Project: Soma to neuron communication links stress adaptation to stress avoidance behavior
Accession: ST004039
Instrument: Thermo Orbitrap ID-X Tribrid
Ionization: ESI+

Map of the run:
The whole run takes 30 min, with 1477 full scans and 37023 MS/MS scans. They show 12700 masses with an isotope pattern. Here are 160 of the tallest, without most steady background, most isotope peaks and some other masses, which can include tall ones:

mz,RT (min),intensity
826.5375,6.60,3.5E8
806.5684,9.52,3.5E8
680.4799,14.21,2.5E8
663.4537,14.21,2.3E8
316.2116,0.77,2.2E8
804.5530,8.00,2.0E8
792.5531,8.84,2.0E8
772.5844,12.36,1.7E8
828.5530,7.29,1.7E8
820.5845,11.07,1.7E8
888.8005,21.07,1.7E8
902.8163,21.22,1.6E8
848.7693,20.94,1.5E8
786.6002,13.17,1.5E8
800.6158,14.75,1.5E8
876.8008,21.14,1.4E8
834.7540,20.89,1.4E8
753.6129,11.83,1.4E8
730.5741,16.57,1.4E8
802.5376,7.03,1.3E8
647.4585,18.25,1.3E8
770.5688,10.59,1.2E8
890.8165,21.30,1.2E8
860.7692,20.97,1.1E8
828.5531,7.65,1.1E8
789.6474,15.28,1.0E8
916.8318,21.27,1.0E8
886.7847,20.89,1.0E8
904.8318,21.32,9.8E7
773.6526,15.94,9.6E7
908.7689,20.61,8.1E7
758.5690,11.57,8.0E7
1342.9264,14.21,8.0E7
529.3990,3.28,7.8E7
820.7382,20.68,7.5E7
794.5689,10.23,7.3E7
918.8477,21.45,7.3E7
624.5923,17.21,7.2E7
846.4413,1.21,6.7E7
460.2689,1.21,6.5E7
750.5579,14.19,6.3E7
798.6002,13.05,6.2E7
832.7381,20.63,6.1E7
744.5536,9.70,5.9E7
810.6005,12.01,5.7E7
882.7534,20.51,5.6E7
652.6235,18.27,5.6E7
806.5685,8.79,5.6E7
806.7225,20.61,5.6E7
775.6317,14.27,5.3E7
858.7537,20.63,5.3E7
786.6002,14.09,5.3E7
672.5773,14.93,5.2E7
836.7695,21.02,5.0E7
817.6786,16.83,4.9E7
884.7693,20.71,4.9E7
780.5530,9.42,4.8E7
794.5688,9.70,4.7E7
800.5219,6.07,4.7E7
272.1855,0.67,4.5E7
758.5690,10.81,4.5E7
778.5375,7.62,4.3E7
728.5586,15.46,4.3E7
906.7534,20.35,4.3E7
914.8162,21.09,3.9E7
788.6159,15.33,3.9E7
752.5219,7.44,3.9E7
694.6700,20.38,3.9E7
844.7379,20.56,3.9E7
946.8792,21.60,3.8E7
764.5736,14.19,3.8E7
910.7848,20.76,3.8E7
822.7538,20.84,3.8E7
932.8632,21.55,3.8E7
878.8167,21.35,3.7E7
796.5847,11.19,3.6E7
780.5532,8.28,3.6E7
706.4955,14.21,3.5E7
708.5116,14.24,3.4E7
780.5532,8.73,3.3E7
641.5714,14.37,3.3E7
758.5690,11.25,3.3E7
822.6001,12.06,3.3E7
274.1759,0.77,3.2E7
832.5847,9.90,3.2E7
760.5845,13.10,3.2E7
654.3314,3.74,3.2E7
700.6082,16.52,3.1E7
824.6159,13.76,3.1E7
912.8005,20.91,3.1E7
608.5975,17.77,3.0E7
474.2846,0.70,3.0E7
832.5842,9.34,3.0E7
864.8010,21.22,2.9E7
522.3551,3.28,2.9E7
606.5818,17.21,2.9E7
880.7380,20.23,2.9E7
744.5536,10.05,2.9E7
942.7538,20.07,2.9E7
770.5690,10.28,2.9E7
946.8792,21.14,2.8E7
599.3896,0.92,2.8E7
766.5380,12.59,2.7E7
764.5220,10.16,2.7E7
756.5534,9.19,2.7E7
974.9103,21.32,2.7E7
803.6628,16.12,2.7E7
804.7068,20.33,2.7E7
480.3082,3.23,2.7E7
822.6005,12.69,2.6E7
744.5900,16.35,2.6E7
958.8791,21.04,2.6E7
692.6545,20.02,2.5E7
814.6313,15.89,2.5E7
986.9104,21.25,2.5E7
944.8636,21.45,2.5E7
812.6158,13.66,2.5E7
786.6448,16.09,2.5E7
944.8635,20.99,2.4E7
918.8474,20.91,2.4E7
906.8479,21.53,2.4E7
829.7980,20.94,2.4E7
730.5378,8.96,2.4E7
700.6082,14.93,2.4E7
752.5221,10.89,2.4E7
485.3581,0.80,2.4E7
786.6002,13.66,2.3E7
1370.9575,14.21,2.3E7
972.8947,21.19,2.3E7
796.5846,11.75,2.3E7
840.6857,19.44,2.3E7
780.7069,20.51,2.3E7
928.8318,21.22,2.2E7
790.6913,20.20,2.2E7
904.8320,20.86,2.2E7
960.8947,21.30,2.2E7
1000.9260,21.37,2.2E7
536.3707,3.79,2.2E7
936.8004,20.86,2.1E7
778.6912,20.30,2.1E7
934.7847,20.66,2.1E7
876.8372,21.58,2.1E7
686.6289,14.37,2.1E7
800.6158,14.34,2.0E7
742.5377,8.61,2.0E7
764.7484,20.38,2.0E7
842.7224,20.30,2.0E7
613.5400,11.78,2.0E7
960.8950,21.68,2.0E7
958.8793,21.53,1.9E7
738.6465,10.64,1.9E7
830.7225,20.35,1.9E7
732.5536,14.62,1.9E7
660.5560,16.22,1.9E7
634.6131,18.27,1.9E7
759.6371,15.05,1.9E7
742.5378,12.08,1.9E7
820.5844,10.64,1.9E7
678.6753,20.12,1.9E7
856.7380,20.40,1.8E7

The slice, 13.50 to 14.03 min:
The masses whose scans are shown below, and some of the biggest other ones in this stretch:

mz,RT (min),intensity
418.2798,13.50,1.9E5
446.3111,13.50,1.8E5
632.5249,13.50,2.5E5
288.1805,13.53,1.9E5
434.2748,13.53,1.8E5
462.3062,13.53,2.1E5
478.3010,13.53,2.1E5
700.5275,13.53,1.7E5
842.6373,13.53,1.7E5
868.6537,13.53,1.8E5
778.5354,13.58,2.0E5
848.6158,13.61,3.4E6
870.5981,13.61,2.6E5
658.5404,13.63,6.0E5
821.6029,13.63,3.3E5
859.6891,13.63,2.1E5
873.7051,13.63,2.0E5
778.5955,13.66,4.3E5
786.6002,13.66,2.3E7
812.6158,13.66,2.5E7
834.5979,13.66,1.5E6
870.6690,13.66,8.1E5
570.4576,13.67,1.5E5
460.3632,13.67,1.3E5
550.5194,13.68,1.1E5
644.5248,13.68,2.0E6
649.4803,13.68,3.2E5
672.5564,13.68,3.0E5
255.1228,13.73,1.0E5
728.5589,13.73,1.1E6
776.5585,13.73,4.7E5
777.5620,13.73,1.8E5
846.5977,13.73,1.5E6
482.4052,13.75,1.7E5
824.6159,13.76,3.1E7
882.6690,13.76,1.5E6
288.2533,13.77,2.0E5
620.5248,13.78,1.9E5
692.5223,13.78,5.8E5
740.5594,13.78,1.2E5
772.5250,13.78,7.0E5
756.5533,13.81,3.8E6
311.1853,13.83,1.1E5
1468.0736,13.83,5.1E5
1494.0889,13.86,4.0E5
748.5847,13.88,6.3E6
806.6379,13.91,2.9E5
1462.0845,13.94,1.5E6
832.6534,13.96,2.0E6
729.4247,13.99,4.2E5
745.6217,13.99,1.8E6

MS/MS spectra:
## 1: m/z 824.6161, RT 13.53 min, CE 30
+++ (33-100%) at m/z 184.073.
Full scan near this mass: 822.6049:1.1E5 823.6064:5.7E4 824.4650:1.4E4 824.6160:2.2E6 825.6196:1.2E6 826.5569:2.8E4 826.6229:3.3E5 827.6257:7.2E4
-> Ion C47H87NO8P+, likely [M+H]+ of C47H86NO8P; structure open. Likely class: Glycerophospholipids.
Fragment ions:
- 184.073 C5H15NO4P+

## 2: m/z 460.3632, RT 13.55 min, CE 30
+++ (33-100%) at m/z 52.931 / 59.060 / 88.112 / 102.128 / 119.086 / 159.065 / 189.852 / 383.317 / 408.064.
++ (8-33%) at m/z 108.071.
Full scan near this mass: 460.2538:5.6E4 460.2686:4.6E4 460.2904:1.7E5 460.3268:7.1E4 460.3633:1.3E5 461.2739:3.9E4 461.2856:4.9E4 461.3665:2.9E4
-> The ion is C25H50NO6+. This scan alone may not settle the call. The spectrum may be mixed.

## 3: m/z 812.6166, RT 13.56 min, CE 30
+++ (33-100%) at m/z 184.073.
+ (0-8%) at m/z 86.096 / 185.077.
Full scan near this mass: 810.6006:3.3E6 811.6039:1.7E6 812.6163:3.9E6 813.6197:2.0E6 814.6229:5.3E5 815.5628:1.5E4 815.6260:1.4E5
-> [M+H]+ of PC 38:3, C46H86NO8P.
Fragment ions:
- 184.073 C5H15NO4P+

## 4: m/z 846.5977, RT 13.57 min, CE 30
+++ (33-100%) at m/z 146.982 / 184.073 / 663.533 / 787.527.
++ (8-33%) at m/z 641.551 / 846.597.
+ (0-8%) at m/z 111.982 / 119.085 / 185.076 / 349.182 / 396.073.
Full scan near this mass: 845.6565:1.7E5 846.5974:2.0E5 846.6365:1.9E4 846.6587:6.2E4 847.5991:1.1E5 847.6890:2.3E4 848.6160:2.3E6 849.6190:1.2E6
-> Comes out with scan 1, and together they fit one molecule, C47H86NO8P, as [M+H]+ there and [M+Na]+ here. So this ion is probably C47H86NNaO8P+.
Fragment ions:
- 846.597 precursor
- 641.551 C42H73O4+
- 146.982 C2H5NaO4P+
- 119.085 C9H11+

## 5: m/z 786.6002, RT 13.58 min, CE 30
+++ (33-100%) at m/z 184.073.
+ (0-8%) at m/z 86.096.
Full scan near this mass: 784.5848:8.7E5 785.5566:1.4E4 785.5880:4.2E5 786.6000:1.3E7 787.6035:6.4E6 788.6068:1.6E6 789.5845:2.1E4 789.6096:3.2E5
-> The ion is C44H85NO8P+. Likely class: Glycerophospholipids.
Fragment ions:
- 184.073 C5H15NO4P+

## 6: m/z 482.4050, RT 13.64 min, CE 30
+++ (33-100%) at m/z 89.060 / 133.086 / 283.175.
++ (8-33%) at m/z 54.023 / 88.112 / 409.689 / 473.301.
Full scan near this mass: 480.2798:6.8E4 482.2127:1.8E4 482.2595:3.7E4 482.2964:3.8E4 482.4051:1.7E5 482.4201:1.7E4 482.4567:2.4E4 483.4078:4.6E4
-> The ion is C25H56NO7+. Likely class: Organooxygen compounds.
Fragment ions:
- 283.175 C12H27O7+ loss of C13H29N

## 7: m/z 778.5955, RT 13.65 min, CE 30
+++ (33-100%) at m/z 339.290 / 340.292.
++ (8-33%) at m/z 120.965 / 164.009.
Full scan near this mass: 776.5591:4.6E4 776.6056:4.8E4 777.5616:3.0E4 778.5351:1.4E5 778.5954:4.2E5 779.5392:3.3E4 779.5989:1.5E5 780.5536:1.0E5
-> Best ion formula, uncertain: C42H85NO9P+. This scan alone may not settle the call.

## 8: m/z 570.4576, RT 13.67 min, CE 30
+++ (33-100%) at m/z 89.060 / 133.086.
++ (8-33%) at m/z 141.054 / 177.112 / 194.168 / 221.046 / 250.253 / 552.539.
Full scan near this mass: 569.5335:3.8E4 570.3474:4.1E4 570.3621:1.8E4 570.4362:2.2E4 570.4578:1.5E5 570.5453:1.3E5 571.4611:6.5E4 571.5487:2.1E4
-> The ion is C29H64NO9+. Likely class: Organooxygen compounds.
Fragment ions:
- 250.253 C17H32N+
- 177.112 C8H17O4+
- 141.054 C7H9O3+
- 133.086 C6H13O3+
- 89.060 C4H9O2+

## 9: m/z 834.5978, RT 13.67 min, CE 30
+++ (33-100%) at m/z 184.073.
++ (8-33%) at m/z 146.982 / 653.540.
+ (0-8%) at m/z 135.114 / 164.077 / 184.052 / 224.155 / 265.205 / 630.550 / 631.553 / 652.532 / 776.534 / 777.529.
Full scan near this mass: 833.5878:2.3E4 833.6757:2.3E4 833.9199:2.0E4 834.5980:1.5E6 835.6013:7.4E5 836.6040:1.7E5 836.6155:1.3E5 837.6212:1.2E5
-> The ion is C46H86NNaO8P+. Likely class: Glycerophospholipids. This ion alone may not settle the call.
Fragment ions:
- 146.982 C2H5NaO4P+

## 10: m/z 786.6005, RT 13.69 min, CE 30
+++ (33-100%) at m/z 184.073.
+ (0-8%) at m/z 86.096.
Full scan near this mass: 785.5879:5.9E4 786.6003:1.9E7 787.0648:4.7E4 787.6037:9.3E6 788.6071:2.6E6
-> The ion is C44H85NO8P+. Likely class: Glycerophospholipids.
Fragment ions:
- 184.073 C5H15NO4P+

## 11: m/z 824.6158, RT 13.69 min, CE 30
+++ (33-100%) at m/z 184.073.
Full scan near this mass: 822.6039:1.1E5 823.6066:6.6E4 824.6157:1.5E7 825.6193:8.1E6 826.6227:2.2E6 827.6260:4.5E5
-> Ion C47H87NO8P+, likely [M+H]+ of C47H86NO8P; structure open. Likely class: Glycerophospholipids.
Fragment ions:
- 184.073 C5H15NO4P+

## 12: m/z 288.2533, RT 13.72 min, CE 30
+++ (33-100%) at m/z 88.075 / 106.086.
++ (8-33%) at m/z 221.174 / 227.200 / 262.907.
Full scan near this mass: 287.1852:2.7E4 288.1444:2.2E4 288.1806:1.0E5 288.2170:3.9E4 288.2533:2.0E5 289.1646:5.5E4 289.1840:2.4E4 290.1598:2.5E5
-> [M+H]+ of C16H33NO3: Lauryl diethanolamide, CCCCCCCCCCCC(=O)N(CCO)CCO, or an isomer much like it. Likely class: Fatty Acyls.
Candidates for C16H33NO3 [M+H]+, with the chance of each:
- Lauryl diethanolamide, CCCCCCCCCCCC(=O)N(CCO)CCO: 0.16
- not listed: 0.84
Fragment ions:
- 227.200 C14H27O2+ loss of C2H7NO
- 106.086 C4H12NO2+ loss of C12H22O
- 88.075 C4H10NO+

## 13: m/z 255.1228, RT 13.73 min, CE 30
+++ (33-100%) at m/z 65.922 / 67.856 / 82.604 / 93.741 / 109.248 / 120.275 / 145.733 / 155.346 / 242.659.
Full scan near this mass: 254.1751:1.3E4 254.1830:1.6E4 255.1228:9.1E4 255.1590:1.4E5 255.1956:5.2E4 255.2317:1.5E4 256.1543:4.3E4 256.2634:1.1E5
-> Best ion formula, uncertain: C13H19O5+. This scan alone may not settle the call. Some main peaks are unassigned, so the spectrum may be mixed. The spectrum may be mixed.

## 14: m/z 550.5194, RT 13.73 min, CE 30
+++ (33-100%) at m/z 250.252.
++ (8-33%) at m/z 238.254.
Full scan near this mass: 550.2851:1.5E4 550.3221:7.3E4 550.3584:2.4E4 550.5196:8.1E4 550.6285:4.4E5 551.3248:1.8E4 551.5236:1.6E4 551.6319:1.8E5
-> A weak lead: Cer 35:2;O2, C35H67NO3, [M+H]+. The spectrum may be mixed.
Fragment ions:
- 250.252 C17H32N+

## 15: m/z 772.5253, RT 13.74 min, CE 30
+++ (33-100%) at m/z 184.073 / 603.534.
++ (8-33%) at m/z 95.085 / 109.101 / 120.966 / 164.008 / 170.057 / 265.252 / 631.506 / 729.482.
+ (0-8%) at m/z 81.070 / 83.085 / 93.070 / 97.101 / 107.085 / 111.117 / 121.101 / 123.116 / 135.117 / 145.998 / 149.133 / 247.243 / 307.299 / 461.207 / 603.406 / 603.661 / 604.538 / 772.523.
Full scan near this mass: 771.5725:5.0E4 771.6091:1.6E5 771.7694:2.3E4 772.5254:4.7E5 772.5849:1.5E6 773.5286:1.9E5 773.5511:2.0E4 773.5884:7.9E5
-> Best ion formula, uncertain: C43H76NNaO7P+. Likely class: Glycerophospholipids. This scan alone may not settle the call. The spectrum may be mixed.
Fragment ions:
- 772.523 precursor
- 729.482 C41H71NaO7P+ loss of C2H5N
- 603.534 C39H71O4+ loss of C4H5NNaO3P
- 461.207 C23H35NaO6P+
- 265.252 C18H33O+
- 164.008 C2H8NNaO4P+
- 135.117 C10H15+
- 121.101 C9H13+
- 111.117 C8H15+
- 109.101 C8H13+
- 97.101 C7H13+
- 95.085 C7H11+
- 83.085 C6H11+
- 81.070 C6H9+

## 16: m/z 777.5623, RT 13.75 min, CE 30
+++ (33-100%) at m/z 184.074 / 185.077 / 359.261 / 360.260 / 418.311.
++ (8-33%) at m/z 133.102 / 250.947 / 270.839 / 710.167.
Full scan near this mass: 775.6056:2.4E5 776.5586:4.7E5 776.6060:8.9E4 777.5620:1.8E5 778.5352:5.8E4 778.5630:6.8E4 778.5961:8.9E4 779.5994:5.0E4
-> The ion is C45H79NO7P+. The selected precursor is its M+1 isotope peak.

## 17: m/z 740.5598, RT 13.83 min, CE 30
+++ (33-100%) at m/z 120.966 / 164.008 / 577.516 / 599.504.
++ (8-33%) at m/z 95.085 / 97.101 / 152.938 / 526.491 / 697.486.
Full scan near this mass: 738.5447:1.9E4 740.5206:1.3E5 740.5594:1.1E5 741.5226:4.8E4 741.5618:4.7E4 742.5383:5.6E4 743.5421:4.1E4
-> Low-mass fragments fit 97.101 C7H13+, 95.085 C7H11+. The spectrum may be mixed.

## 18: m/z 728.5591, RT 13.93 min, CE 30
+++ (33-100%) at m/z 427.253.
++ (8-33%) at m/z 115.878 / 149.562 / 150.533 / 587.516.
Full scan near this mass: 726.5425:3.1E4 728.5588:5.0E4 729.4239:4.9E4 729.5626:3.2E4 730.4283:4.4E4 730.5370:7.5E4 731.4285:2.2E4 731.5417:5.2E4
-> Best ion formula, uncertain: C41H79NO7P+. This scan alone may not settle the call.

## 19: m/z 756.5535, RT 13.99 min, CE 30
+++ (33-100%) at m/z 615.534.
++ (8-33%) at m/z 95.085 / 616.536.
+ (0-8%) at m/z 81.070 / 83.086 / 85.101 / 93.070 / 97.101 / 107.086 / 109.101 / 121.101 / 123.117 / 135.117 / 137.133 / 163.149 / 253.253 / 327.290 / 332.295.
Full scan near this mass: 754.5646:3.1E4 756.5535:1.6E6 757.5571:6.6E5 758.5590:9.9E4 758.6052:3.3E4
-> Level 3: PE 37:3 | C42H78NO8P | [M+H]+. Sum composition; the individual chains are not resolved.
Fragment ions:
- 615.534 C40H71O4+ loss of C2H8NO4P
- 253.253 C17H33O+
- 163.149 C12H19+
- 109.101 C8H13+
- 95.085 C7H11+
- 93.070 C7H9+
- 81.070 C6H9+

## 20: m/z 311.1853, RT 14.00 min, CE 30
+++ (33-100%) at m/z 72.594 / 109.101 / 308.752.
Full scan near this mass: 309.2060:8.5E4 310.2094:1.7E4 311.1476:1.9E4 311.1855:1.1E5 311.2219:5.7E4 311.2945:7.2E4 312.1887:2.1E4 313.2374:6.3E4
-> Best ion formula, uncertain: C17H27O5+. May be an in-source fragment. Some main peaks are unassigned, so the spectrum may be mixed. The spectrum may be mixed.

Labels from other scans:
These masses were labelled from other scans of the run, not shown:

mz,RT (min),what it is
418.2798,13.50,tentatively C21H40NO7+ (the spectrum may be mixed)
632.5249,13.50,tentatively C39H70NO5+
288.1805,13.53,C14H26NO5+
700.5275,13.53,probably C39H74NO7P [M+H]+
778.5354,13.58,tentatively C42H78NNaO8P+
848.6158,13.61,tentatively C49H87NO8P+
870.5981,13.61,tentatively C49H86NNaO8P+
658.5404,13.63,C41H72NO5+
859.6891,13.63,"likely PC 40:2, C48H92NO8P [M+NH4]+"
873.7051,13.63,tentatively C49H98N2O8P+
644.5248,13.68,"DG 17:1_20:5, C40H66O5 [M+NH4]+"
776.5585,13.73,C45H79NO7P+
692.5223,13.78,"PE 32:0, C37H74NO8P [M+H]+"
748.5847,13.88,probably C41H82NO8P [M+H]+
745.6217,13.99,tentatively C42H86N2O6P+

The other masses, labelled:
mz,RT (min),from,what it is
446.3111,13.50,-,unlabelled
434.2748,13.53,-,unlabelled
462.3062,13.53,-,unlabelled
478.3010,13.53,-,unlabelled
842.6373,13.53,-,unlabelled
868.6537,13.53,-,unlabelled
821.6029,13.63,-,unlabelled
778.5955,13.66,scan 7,tentatively C42H85NO9P+
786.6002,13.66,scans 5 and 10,C44H85NO8P+
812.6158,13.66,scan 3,"PC 38:3, C46H86NO8P [M+H]+"
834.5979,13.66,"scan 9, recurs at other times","probably C46H86NNaO8P+ (perhaps background, or a peak's tail)"
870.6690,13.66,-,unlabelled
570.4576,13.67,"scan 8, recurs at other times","C29H64NO9+ (perhaps background, or a peak's tail)"
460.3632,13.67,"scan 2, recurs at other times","probably C25H50NO6+ (the spectrum may be mixed) (perhaps background, or a peak's tail)"
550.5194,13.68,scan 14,"tentatively Cer 35:2;O2, C35H67NO3 [M+H]+ (the spectrum may be mixed)"
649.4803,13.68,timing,probably [M+Na]+ of the molecule that gives 644.5248 (DG 17:1_20:5)
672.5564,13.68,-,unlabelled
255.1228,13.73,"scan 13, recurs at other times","tentatively C13H19O5+ (the spectrum may be mixed) (perhaps background, or a peak's tail)"
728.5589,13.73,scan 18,tentatively C41H79NO7P+
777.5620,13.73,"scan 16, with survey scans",probably an isotope peak of 776.5585
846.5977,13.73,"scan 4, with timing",probably [M+Na]+ of the molecule that gives 824.6159 (C47H86NO8P)
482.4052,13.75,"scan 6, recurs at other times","C25H56NO7+ (perhaps background, or a peak's tail)"
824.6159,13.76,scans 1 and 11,probably C47H86NO8P [M+H]+
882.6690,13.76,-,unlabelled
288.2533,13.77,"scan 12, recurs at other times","Lauryl diethanolamide or an isomer, C16H33NO3 [M+H]+, usually a lab contaminant (perhaps background, or a peak's tail)"
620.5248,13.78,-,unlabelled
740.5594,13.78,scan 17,unlabelled
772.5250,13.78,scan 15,tentatively C43H76NNaO7P+ (the spectrum may be mixed)
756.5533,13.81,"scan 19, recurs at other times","PE 37:3, C42H78NO8P [M+H]+ (perhaps background, or a peak's tail)"
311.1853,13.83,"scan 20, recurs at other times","tentatively C17H27O5+ (the spectrum may be mixed) (perhaps background, or a peak's tail)"
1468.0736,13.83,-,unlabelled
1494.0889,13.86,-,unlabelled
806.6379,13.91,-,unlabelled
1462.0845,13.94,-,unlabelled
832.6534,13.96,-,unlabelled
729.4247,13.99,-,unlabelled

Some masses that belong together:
- At 13.68 min, 2 masses probably come from one molecule, DG 17:1_20:5 (C40H66O5): 644.5248 [M+NH4]+ and 649.4803 [M+Na]+.
- At 13.76 min, 2 masses probably come from one molecule, C47H86NO8P: 824.6159 [M+H]+ and 846.5977 [M+Na]+.